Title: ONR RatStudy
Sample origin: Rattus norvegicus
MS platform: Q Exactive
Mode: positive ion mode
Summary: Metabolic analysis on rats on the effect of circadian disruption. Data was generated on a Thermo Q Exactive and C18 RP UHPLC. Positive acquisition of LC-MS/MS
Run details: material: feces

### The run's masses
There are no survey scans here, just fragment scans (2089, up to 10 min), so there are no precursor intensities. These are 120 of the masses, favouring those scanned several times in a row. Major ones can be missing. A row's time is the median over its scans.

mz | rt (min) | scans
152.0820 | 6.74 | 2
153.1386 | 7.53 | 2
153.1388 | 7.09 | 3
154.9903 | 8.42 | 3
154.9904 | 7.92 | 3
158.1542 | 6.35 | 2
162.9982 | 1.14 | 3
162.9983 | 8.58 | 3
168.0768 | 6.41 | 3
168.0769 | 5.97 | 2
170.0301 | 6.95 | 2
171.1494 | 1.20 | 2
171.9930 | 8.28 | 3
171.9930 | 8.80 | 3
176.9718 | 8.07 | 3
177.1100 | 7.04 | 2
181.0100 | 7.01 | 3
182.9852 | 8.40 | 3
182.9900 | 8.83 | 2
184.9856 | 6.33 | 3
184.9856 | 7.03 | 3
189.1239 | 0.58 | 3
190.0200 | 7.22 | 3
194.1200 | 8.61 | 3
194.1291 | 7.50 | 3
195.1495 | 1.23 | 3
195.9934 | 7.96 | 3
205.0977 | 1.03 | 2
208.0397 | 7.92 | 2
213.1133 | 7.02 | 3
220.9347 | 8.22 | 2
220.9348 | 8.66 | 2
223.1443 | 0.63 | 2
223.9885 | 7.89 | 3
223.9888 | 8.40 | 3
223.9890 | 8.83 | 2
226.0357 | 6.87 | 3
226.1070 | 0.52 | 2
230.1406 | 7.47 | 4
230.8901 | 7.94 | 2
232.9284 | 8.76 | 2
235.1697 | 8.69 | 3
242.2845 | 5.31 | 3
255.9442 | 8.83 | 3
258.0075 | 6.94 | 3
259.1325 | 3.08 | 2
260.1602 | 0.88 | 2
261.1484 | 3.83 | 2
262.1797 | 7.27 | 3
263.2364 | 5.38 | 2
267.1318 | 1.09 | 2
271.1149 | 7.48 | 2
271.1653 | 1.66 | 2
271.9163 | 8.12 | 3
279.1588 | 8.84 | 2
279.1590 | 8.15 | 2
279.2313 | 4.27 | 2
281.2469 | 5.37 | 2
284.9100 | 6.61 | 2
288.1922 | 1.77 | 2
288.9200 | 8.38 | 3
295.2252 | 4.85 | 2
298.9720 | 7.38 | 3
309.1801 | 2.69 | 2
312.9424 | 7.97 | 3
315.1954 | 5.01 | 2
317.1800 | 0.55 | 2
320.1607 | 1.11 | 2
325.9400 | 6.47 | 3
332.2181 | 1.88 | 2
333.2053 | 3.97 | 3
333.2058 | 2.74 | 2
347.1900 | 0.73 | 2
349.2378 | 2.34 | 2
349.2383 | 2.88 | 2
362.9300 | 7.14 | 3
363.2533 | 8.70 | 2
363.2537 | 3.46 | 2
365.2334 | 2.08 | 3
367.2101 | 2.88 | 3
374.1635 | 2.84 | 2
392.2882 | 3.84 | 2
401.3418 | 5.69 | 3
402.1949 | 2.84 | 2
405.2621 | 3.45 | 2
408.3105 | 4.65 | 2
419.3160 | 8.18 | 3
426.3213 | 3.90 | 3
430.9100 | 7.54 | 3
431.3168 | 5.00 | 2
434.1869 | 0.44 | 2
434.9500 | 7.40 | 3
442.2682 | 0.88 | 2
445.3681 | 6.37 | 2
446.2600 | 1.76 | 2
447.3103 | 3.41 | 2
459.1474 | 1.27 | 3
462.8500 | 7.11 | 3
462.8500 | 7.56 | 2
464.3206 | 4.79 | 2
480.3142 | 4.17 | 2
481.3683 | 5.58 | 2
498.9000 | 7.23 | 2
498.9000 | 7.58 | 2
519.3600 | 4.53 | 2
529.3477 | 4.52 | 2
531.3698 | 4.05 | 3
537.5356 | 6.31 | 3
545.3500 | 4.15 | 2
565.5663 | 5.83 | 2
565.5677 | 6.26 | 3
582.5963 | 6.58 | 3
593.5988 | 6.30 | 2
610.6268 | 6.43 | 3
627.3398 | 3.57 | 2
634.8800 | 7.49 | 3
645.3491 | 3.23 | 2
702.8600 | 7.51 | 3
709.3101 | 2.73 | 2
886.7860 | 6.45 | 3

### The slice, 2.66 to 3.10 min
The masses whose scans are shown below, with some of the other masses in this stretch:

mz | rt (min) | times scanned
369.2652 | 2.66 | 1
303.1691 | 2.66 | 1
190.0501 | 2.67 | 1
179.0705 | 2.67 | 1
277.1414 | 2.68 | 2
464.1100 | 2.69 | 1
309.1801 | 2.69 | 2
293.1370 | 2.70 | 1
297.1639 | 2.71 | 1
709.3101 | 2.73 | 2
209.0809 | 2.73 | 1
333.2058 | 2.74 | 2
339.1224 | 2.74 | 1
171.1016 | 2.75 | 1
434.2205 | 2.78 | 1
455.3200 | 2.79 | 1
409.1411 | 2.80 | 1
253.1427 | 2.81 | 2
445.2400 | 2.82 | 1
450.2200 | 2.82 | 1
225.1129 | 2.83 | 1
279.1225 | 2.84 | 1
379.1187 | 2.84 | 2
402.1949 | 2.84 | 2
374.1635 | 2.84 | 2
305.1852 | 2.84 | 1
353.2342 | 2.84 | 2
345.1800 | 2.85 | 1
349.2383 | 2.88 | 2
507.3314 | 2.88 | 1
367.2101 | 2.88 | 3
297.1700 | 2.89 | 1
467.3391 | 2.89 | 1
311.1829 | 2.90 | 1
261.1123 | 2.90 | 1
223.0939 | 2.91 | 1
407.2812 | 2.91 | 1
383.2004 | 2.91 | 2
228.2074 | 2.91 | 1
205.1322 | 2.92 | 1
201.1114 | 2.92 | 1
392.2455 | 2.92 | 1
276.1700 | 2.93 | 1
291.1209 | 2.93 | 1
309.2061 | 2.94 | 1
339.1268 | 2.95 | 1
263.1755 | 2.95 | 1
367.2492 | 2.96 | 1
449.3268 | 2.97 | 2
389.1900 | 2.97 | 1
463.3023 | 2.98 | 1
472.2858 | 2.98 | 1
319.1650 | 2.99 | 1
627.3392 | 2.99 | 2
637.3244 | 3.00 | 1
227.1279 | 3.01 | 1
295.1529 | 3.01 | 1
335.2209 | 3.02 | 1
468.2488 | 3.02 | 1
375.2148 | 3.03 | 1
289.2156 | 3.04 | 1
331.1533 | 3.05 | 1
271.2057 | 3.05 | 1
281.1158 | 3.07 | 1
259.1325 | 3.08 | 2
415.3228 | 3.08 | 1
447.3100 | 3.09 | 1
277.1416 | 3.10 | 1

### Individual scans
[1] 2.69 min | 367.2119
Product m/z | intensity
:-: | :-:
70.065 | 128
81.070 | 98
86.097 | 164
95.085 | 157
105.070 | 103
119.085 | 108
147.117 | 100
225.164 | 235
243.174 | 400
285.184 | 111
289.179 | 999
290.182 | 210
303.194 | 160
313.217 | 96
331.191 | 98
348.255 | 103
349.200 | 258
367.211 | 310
Precursor loses CH2O2 + H2O to 303.194. Fragments with one fitting formula: 147.117 C11H15+, 119.085 C9H11+, 105.070 C8H9+, 95.085 C7H11+, 86.097 C5H12N+, 81.070 C6H9+, 70.065 C4H8N+. Tentative formulas, best first: C21H27N4O2+ 0.17. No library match.

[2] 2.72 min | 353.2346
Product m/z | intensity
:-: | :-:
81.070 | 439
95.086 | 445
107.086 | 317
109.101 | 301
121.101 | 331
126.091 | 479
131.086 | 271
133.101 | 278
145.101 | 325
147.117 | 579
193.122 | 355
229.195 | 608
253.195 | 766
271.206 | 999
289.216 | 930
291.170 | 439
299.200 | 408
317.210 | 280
Tentative formulas, best first: C21H29N4O+ 0.52. The first would be C21H28N4O as [M+H]+. If C21H29N4O+: fragment formulas: 271.206 C19H27O+, 253.195 C19H25+, 229.195 C17H25+, 147.117 C11H15+, 145.101 C11H13+, 133.101 C10H13+, 131.086 C10H11+, 126.091 C7H12NO+, 121.101 C9H13+, 109.101 C8H13+, 107.086 C8H11+, 95.086 C7H11+, 81.070 C6H9+. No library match.

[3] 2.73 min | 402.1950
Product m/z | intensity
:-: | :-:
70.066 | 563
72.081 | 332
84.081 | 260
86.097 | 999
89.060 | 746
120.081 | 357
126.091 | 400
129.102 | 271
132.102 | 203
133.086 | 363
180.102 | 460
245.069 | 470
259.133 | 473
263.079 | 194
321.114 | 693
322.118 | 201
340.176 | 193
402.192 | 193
Fragments with one fitting formula: 120.081 C8H10N+, 89.060 C4H9O2+, 86.097 C5H12N+, 84.081 C5H10N+, 72.081 C4H10N+, 70.066 C4H8N+. No confident formula. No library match.

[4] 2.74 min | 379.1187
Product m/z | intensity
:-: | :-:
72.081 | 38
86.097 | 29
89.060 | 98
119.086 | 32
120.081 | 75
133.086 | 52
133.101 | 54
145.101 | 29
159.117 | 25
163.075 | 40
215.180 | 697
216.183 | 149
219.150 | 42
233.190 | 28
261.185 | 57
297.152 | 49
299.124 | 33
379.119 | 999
Fragments with one fitting formula: 133.101 C10H13+, 120.081 C8H10N+, 89.060 C4H9O2+, 72.081 C4H10N+. No confident formula. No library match.

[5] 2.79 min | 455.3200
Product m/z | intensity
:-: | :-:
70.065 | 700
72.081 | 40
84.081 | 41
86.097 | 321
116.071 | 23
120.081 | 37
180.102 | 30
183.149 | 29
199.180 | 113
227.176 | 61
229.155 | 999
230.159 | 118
The ion is C23H43N4O5+. Confidence 1.00.
Annotated peaks:
  229.155 = C11H21N2O3+
  227.176 = C12H23N2O2+
  199.180 = C11H23N2O+
  86.097 = C5H12N+
  84.081 = C5H10N+
  72.081 = C4H10N+
  70.065 = C4H8N+

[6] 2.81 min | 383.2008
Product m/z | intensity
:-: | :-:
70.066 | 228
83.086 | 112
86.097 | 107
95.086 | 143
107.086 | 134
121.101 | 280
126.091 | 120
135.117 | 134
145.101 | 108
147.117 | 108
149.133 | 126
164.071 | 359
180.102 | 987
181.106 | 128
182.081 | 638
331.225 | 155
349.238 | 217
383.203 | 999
Best ion formula, uncertain: C16H27N6O5+. This spectrum alone may not be enough to confirm it. Confidence 0.55.
Annotated peaks:
  383.203 = C16H27N6O5+ precursor
  182.081 = C9H12NO3+
  180.102 = C10H14NO2+
  164.071 = C9H10NO2+
  149.133 = C11H17+
  147.117 = C11H15+
  145.101 = C11H13+
  135.117 = C10H15+
  126.091 = C7H12NO+
  121.101 = C9H13+
  107.086 = C8H11+
  95.086 = C7H11+
  86.097 = C5H12N+
  83.086 = C6H11+
  70.066 = C4H8N+

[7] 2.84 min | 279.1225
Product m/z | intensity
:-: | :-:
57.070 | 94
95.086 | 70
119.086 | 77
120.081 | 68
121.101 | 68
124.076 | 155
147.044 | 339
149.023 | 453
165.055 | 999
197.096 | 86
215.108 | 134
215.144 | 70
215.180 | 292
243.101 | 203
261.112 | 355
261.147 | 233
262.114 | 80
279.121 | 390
Likely formula C15H18O5 ([M+H]+, ion C15H19O5+). Confidence 0.95.
Annotated peaks:
  279.121 = C15H19O5+ precursor
  261.112 = C15H17O4+
  243.101 = C15H15O3+
  215.108 = C14H15O2+
  197.096 = C14H13O+
  165.055 = C9H9O3+
  149.023 = C8H5O3+
  147.044 = C9H7O2+
  121.101 = C9H13+
  119.086 = C9H11+
  95.086 = C7H11+
  57.070 = C4H9+

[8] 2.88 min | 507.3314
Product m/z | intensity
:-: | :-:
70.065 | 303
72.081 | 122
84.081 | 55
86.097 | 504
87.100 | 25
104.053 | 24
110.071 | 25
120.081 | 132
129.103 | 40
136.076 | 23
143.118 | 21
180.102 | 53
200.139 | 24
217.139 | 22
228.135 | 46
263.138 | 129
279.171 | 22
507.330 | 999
Fragments with one fitting formula: 120.081 C8H10N+, 86.097 C5H12N+, 84.081 C5H10N+, 72.081 C4H10N+, 70.065 C4H8N+. No confident formula. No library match.

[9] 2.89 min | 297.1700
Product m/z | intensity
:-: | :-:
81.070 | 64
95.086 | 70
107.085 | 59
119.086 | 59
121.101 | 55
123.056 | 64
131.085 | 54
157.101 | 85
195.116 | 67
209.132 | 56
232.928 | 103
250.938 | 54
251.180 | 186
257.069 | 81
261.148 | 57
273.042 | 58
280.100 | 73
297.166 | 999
Precursor loses 2 H2O to 261.148. Fragments with one fitting formula: 131.085 C10H11+, 121.101 C9H13+, 119.086 C9H11+, 107.085 C8H11+, 95.086 C7H11+, 81.070 C6H9+. No confident formula. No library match.

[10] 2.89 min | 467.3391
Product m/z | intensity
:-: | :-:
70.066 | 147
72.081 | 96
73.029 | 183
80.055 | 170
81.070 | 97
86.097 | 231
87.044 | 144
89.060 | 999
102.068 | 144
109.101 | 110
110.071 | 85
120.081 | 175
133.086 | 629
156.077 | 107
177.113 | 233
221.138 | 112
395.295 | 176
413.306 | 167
Precursor loses 3 H2O to 413.306. Fragments with one fitting formula: 120.081 C8H10N+, 109.101 C8H13+, 89.060 C4H9O2+, 87.044 C4H7O2+, 86.097 C5H12N+, 81.070 C6H9+, 73.029 C3H5O2+, 72.081 C4H10N+, 70.066 C4H8N+. No confident formula. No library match.

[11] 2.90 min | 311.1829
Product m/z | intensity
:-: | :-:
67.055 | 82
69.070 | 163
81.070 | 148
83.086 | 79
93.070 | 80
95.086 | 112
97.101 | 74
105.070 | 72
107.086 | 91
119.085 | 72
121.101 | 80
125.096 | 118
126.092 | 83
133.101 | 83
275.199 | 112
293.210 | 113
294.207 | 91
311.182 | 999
Fragments with one fitting formula: 133.101 C10H13+, 121.101 C9H13+, 119.085 C9H11+, 107.086 C8H11+, 105.070 C8H9+, 97.101 C7H13+, 95.086 C7H11+, 93.070 C7H9+, 83.086 C6H11+, 81.070 C6H9+, 69.070 C5H9+, 67.055 C5H7+. No confident formula. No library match.

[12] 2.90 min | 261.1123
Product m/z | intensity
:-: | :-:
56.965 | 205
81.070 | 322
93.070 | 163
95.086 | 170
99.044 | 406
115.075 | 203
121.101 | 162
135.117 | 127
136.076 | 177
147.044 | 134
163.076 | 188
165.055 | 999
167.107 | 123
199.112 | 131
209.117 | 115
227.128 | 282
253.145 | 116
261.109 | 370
Comes out with scan 7, and the two masses fit one molecule, C15H18O5, as [M+H]+ there and [M+H-H2O]+ here. The ion is then C15H17O4+.
Annotated peaks:
  199.112 = C14H15O+
  165.055 = C9H9O3+
  163.076 = C10H11O2+
  147.044 = C9H7O2+
  121.101 = C9H13+
  115.075 = C6H11O2+
  99.044 = C5H7O2+
  95.086 = C7H11+
  93.070 = C7H9+
  81.070 = C6H9+

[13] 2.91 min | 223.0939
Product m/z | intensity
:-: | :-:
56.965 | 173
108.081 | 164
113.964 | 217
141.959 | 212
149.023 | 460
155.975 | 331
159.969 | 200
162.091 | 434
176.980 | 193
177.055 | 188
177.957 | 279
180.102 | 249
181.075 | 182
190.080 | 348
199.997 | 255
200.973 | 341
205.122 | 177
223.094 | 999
No confident formula. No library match.

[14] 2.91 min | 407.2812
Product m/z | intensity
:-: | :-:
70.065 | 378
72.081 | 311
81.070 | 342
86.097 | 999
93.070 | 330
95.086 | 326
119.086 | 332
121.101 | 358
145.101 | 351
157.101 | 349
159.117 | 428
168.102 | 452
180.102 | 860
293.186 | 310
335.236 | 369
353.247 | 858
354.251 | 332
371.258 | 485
Fragments with one fitting formula: 159.117 C12H15+, 157.101 C12H13+, 145.101 C11H13+, 121.101 C9H13+, 119.086 C9H11+, 95.086 C7H11+, 93.070 C7H9+, 86.097 C5H12N+, 81.070 C6H9+, 72.081 C4H10N+, 70.065 C4H8N+. No confident formula. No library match.

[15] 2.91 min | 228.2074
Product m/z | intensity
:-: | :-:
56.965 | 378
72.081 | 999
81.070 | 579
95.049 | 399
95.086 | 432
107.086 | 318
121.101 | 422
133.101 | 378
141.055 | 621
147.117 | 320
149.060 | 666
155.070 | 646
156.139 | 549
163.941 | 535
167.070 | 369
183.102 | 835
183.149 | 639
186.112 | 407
Best ion formula, uncertain: C12H26N3O+. This scan alone may not settle the call.

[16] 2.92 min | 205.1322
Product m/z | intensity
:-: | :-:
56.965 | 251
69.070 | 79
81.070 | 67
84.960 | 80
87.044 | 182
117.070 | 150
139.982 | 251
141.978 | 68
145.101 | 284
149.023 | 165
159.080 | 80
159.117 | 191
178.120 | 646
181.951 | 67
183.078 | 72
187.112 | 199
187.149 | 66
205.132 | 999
Best ion formula, uncertain: C10H18N2NaO+.

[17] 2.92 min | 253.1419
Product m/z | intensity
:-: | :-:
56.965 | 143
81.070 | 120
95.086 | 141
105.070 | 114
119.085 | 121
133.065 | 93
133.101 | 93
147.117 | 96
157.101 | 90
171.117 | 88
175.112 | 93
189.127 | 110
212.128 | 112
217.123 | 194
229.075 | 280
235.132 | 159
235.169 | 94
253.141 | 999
Precursor loses H2O to 235.132, CH2O2 + H2O to 189.127. Fragments with one fitting formula: 147.117 C11H15+, 133.101 C10H13+, 119.085 C9H11+, 105.070 C8H9+, 95.086 C7H11+, 81.070 C6H9+. No confident formula. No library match.

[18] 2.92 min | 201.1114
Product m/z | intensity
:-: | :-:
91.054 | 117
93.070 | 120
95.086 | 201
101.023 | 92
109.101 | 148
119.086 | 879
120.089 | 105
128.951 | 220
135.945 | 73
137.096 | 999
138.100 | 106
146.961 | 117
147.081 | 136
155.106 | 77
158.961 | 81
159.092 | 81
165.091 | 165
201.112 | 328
Likely formula C10H16O4 ([M+H]+, ion C10H17O4+). Confidence 0.82.
Annotated peaks:
  201.112 = C10H17O4+ precursor
  165.091 = C10H13O2+
  155.106 = C9H15O2+
  147.081 = C10H11O+
  137.096 = C9H13O+
  119.086 = C9H11+
  109.101 = C8H13+
  101.023 = C4H5O3+
  95.086 = C7H11+
  93.070 = C7H9+
  91.054 = C7H7+

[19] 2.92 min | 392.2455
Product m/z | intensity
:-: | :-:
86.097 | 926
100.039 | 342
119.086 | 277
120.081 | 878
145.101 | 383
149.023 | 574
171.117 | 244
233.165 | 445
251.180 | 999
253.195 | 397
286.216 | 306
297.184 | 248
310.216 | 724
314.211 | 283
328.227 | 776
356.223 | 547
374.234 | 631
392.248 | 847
Precursor loses H2O to 374.234, 2 H2O to 356.223. Tentative formulas, best first: C22H34NO5+ 0.72. The first would be C22H33NO5 as [M+H]+. If C22H34NO5+: fragment formulas: 374.234 C22H32NO4+, 356.223 C22H30NO3+, 328.227 C21H30NO2+, 314.211 C20H28NO2+, 310.216 C21H28NO+, 297.184 C20H25O2+, 286.216 C19H28NO+, 253.195 C19H25+, 251.180 C19H23+, 171.117 C13H15+, 149.023 C8H5O3+, 145.101 C11H13+, 120.081 C8H10N+, 119.086 C9H11+, 100.039 C4H6NO2+, 86.097 C5H12N+. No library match.

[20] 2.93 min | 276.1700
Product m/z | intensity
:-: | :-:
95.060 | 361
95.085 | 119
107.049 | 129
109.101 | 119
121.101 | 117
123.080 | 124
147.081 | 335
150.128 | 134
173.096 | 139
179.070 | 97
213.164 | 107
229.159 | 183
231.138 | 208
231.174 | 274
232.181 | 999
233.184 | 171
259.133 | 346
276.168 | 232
Precursor loses CO2 to 232.181. Tentative formulas, best first: C15H22N3O2+ 0.70. The first would be C15H21N3O2 as [M+H]+. If C15H22N3O2+: assigned ions: 232.181 C14H22N3+, 173.096 C12H13O+, 150.128 C10H16N+, 147.081 C10H11O+, 123.080 C8H11O+, 121.101 C9H13+, 109.101 C8H13+, 107.049 C7H7O+, 95.085 C7H11+, 95.060 C5H7N2+. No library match.

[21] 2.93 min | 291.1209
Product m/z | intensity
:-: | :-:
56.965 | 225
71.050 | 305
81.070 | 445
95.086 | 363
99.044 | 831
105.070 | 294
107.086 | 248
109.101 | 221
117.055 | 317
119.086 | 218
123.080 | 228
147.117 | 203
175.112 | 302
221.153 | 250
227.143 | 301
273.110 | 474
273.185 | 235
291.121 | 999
Likely formula C14H20O5 ([M+Na]+, ion C14H20NaO5+). Confidence 0.95.
Annotated peaks:
  291.121 = C14H20NaO5+ precursor
  273.110 = C14H18NaO4+
  175.112 = C12H15O+
  147.117 = C11H15+
  123.080 = C8H11O+
  119.086 = C9H11+
  117.055 = C5H9O3+
  109.101 = C8H13+
  107.086 = C8H11+
  105.070 = C8H9+
  99.044 = C5H7O2+
  95.086 = C7H11+
  81.070 = C6H9+
  71.050 = C4H7O+

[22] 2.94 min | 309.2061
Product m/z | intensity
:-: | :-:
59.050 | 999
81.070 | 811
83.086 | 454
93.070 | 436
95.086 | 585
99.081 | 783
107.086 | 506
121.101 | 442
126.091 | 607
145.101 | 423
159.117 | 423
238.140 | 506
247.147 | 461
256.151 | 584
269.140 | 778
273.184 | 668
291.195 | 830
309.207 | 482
The ion is C18H29O4+. Confidence 0.99.
Annotated peaks:
  309.207 = C18H29O4+ precursor
  291.195 = C18H27O3+
  273.184 = C18H25O2+
  159.117 = C12H15+
  145.101 = C11H13+
  121.101 = C9H13+
  107.086 = C8H11+
  99.081 = C6H11O+
  95.086 = C7H11+
  93.070 = C7H9+
  83.086 = C6H11+
  81.070 = C6H9+
  59.050 = C3H7O+

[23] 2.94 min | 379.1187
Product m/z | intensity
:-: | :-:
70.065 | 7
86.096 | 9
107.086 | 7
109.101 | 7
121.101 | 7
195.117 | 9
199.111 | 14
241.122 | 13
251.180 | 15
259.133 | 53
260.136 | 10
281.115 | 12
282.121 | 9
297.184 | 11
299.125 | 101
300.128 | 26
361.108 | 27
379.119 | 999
Best ion formula, uncertain: C17H24NaO6S+. Confidence 0.62.
Annotated peaks:
  379.119 = C17H24NaO6S+ precursor
  361.108 = C17H22NaO5S+
  299.125 = C16H20NaO4+
  121.101 = C9H13+
  109.101 = C8H13+
  107.086 = C8H11+

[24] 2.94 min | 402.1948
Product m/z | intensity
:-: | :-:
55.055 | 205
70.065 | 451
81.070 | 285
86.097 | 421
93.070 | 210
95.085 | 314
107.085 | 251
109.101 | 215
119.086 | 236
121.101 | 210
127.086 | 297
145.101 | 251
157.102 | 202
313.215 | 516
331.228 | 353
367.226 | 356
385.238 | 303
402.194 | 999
Fragments with one fitting formula: 157.102 C12H13+, 145.101 C11H13+, 121.101 C9H13+, 119.086 C9H11+, 109.101 C8H13+, 107.085 C8H11+, 95.085 C7H11+, 93.070 C7H9+, 86.097 C5H12N+, 81.070 C6H9+, 70.065 C4H8N+, 55.055 C4H7+. Tentative formulas, best first: C22H29ClN3O2+ 0.18. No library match.

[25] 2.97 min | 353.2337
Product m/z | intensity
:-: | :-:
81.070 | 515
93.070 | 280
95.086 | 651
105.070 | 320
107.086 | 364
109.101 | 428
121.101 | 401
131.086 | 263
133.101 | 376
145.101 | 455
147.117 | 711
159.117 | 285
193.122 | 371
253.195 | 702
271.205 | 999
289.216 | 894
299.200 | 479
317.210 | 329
Likely formula C20H32O5 ([M+H]+, ion C20H33O5+). Confidence 0.77.
Annotated peaks:
  317.210 = C20H29O3+
  299.200 = C20H27O2+
  289.216 = C19H29O2+
  271.205 = C19H27O+
  253.195 = C19H25+
  193.122 = C12H17O2+
  159.117 = C12H15+
  147.117 = C11H15+
  145.101 = C11H13+
  133.101 = C10H13+
  131.086 = C10H11+
  121.101 = C9H13+
  109.101 = C8H13+
  107.086 = C8H11+
  105.070 = C8H9+
  95.086 = C7H11+
  93.070 = C7H9+
  81.070 = C6H9+

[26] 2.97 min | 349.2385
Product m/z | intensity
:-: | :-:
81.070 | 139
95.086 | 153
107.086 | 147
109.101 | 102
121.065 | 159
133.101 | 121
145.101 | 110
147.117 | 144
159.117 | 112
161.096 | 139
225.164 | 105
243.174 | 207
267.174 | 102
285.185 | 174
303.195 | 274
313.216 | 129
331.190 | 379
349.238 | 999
The ion is C21H33O4+. Confidence 1.00.
Annotated peaks:
  349.238 = C21H33O4+ precursor
  313.216 = C21H29O2+
  303.195 = C19H27O3+
  285.185 = C19H25O2+
  267.174 = C19H23O+
  243.174 = C17H23O+
  161.096 = C11H13O+
  159.117 = C12H15+
  147.117 = C11H15+
  145.101 = C11H13+
  133.101 = C10H13+
  121.065 = C8H9O+
  109.101 = C8H13+
  107.086 = C8H11+
  95.086 = C7H11+
  81.070 = C6H9+

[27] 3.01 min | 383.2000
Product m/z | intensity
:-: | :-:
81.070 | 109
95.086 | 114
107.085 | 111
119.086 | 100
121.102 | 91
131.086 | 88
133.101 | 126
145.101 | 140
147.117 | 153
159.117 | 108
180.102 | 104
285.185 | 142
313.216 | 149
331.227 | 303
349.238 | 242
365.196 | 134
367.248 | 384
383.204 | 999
Fragments with one fitting formula: 159.117 C12H15+, 147.117 C11H15+, 145.101 C11H13+, 133.101 C10H13+, 131.086 C10H11+, 121.102 C9H13+, 119.086 C9H11+, 107.085 C8H11+, 95.086 C7H11+, 81.070 C6H9+. No confident formula. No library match.

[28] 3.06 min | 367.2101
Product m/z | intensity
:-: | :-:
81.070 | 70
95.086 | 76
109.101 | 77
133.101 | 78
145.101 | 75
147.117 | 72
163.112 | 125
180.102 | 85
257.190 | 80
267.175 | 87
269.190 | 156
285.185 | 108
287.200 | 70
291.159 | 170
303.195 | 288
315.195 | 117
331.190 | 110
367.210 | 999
Best ion formula, uncertain: C20H31O6+. This scan alone may not settle the call. Confidence 0.74.
Annotated peaks:
  367.210 = C20H31O6+ precursor
  331.190 = C20H27O4+
  303.195 = C19H27O3+
  291.159 = C17H23O4+
  287.200 = C19H27O2+
  285.185 = C19H25O2+
  269.190 = C19H25O+
  267.175 = C19H23O+
  257.190 = C18H25O+
  163.112 = C11H15O+
  147.117 = C11H15+
  145.101 = C11H13+
  133.101 = C10H13+
  109.101 = C8H13+
  95.086 = C7H11+
  81.070 = C6H9+

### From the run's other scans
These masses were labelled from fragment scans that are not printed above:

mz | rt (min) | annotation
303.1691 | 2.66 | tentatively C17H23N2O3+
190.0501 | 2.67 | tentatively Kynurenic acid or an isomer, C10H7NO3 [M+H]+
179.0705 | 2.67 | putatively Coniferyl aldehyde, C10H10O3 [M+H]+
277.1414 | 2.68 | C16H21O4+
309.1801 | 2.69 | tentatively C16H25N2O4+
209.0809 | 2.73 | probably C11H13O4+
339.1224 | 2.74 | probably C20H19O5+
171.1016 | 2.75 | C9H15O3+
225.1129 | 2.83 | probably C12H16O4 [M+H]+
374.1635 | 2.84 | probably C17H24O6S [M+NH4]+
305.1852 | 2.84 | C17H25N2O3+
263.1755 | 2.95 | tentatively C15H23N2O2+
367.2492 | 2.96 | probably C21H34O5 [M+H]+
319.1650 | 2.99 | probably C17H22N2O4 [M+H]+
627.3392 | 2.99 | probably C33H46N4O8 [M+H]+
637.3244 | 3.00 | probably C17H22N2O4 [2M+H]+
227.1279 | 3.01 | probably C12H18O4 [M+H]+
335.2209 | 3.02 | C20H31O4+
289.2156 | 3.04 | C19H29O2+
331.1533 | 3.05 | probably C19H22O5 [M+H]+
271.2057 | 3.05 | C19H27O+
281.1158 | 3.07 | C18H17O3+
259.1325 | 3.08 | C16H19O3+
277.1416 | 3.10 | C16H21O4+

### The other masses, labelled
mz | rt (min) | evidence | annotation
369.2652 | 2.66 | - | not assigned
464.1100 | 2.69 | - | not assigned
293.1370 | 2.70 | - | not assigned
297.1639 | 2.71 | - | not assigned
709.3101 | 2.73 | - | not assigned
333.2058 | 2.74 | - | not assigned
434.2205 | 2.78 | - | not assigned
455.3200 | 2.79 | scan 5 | C23H43N4O5+
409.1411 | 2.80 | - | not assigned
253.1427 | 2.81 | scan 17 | not assigned
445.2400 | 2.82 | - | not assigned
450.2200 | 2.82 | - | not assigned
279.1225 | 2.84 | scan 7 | probably C15H18O5 [M+H]+
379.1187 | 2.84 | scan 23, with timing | probably [M+Na]+ of the molecule that gives 374.1635 (C17H24O6S)
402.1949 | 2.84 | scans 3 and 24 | not assigned
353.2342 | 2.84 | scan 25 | probably C20H32O5 [M+H]+
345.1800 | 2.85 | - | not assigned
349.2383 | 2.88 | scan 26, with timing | probably [M+H-H2O]+ of the molecule that gives 367.2492 (C21H34O5)
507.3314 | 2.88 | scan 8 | not assigned
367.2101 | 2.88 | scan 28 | tentatively C20H31O6+
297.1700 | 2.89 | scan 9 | not assigned
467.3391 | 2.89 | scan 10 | not assigned
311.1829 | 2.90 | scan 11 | not assigned
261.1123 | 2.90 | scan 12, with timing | probably [M+H-H2O]+ of the molecule that gives 279.1225 (C15H18O5)
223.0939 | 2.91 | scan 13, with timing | probably [M+Na]+ of the molecule that gives 201.1114 (C10H16O4)
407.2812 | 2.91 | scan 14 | not assigned
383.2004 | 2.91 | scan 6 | tentatively C16H27N6O5+
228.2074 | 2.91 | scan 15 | tentatively C12H26N3O+
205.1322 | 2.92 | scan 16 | tentatively C10H18N2NaO+
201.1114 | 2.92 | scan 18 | probably C10H16O4 [M+H]+
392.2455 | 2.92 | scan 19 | not assigned
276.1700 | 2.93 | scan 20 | not assigned
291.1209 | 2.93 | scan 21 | probably C14H20O5 [M+Na]+
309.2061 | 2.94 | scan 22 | C18H29O4+
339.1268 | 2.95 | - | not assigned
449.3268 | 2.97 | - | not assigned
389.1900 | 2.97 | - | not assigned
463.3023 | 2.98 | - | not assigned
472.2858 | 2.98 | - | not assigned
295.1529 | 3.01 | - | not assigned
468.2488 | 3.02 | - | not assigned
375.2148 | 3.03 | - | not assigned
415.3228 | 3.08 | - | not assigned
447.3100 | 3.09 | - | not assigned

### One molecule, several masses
- At 2.84 min, 2 masses probably come from one molecule, C15H18O5: 279.1225 [M+H]+ and 261.1123 [M+H-H2O]+.
- At 2.84 min, 2 masses probably come from one molecule, C17H24O6S: 374.1635 [M+NH4]+ and 379.1187 [M+Na]+.
- At 2.92 min, 2 masses probably come from one molecule, C10H16O4: 201.1114 [M+H]+ and 223.0939 [M+Na]+.
- At 2.96 min, 2 masses probably come from one molecule, C21H34O5: 367.2492 [M+H]+ and 349.2383 [M+H-H2O]+.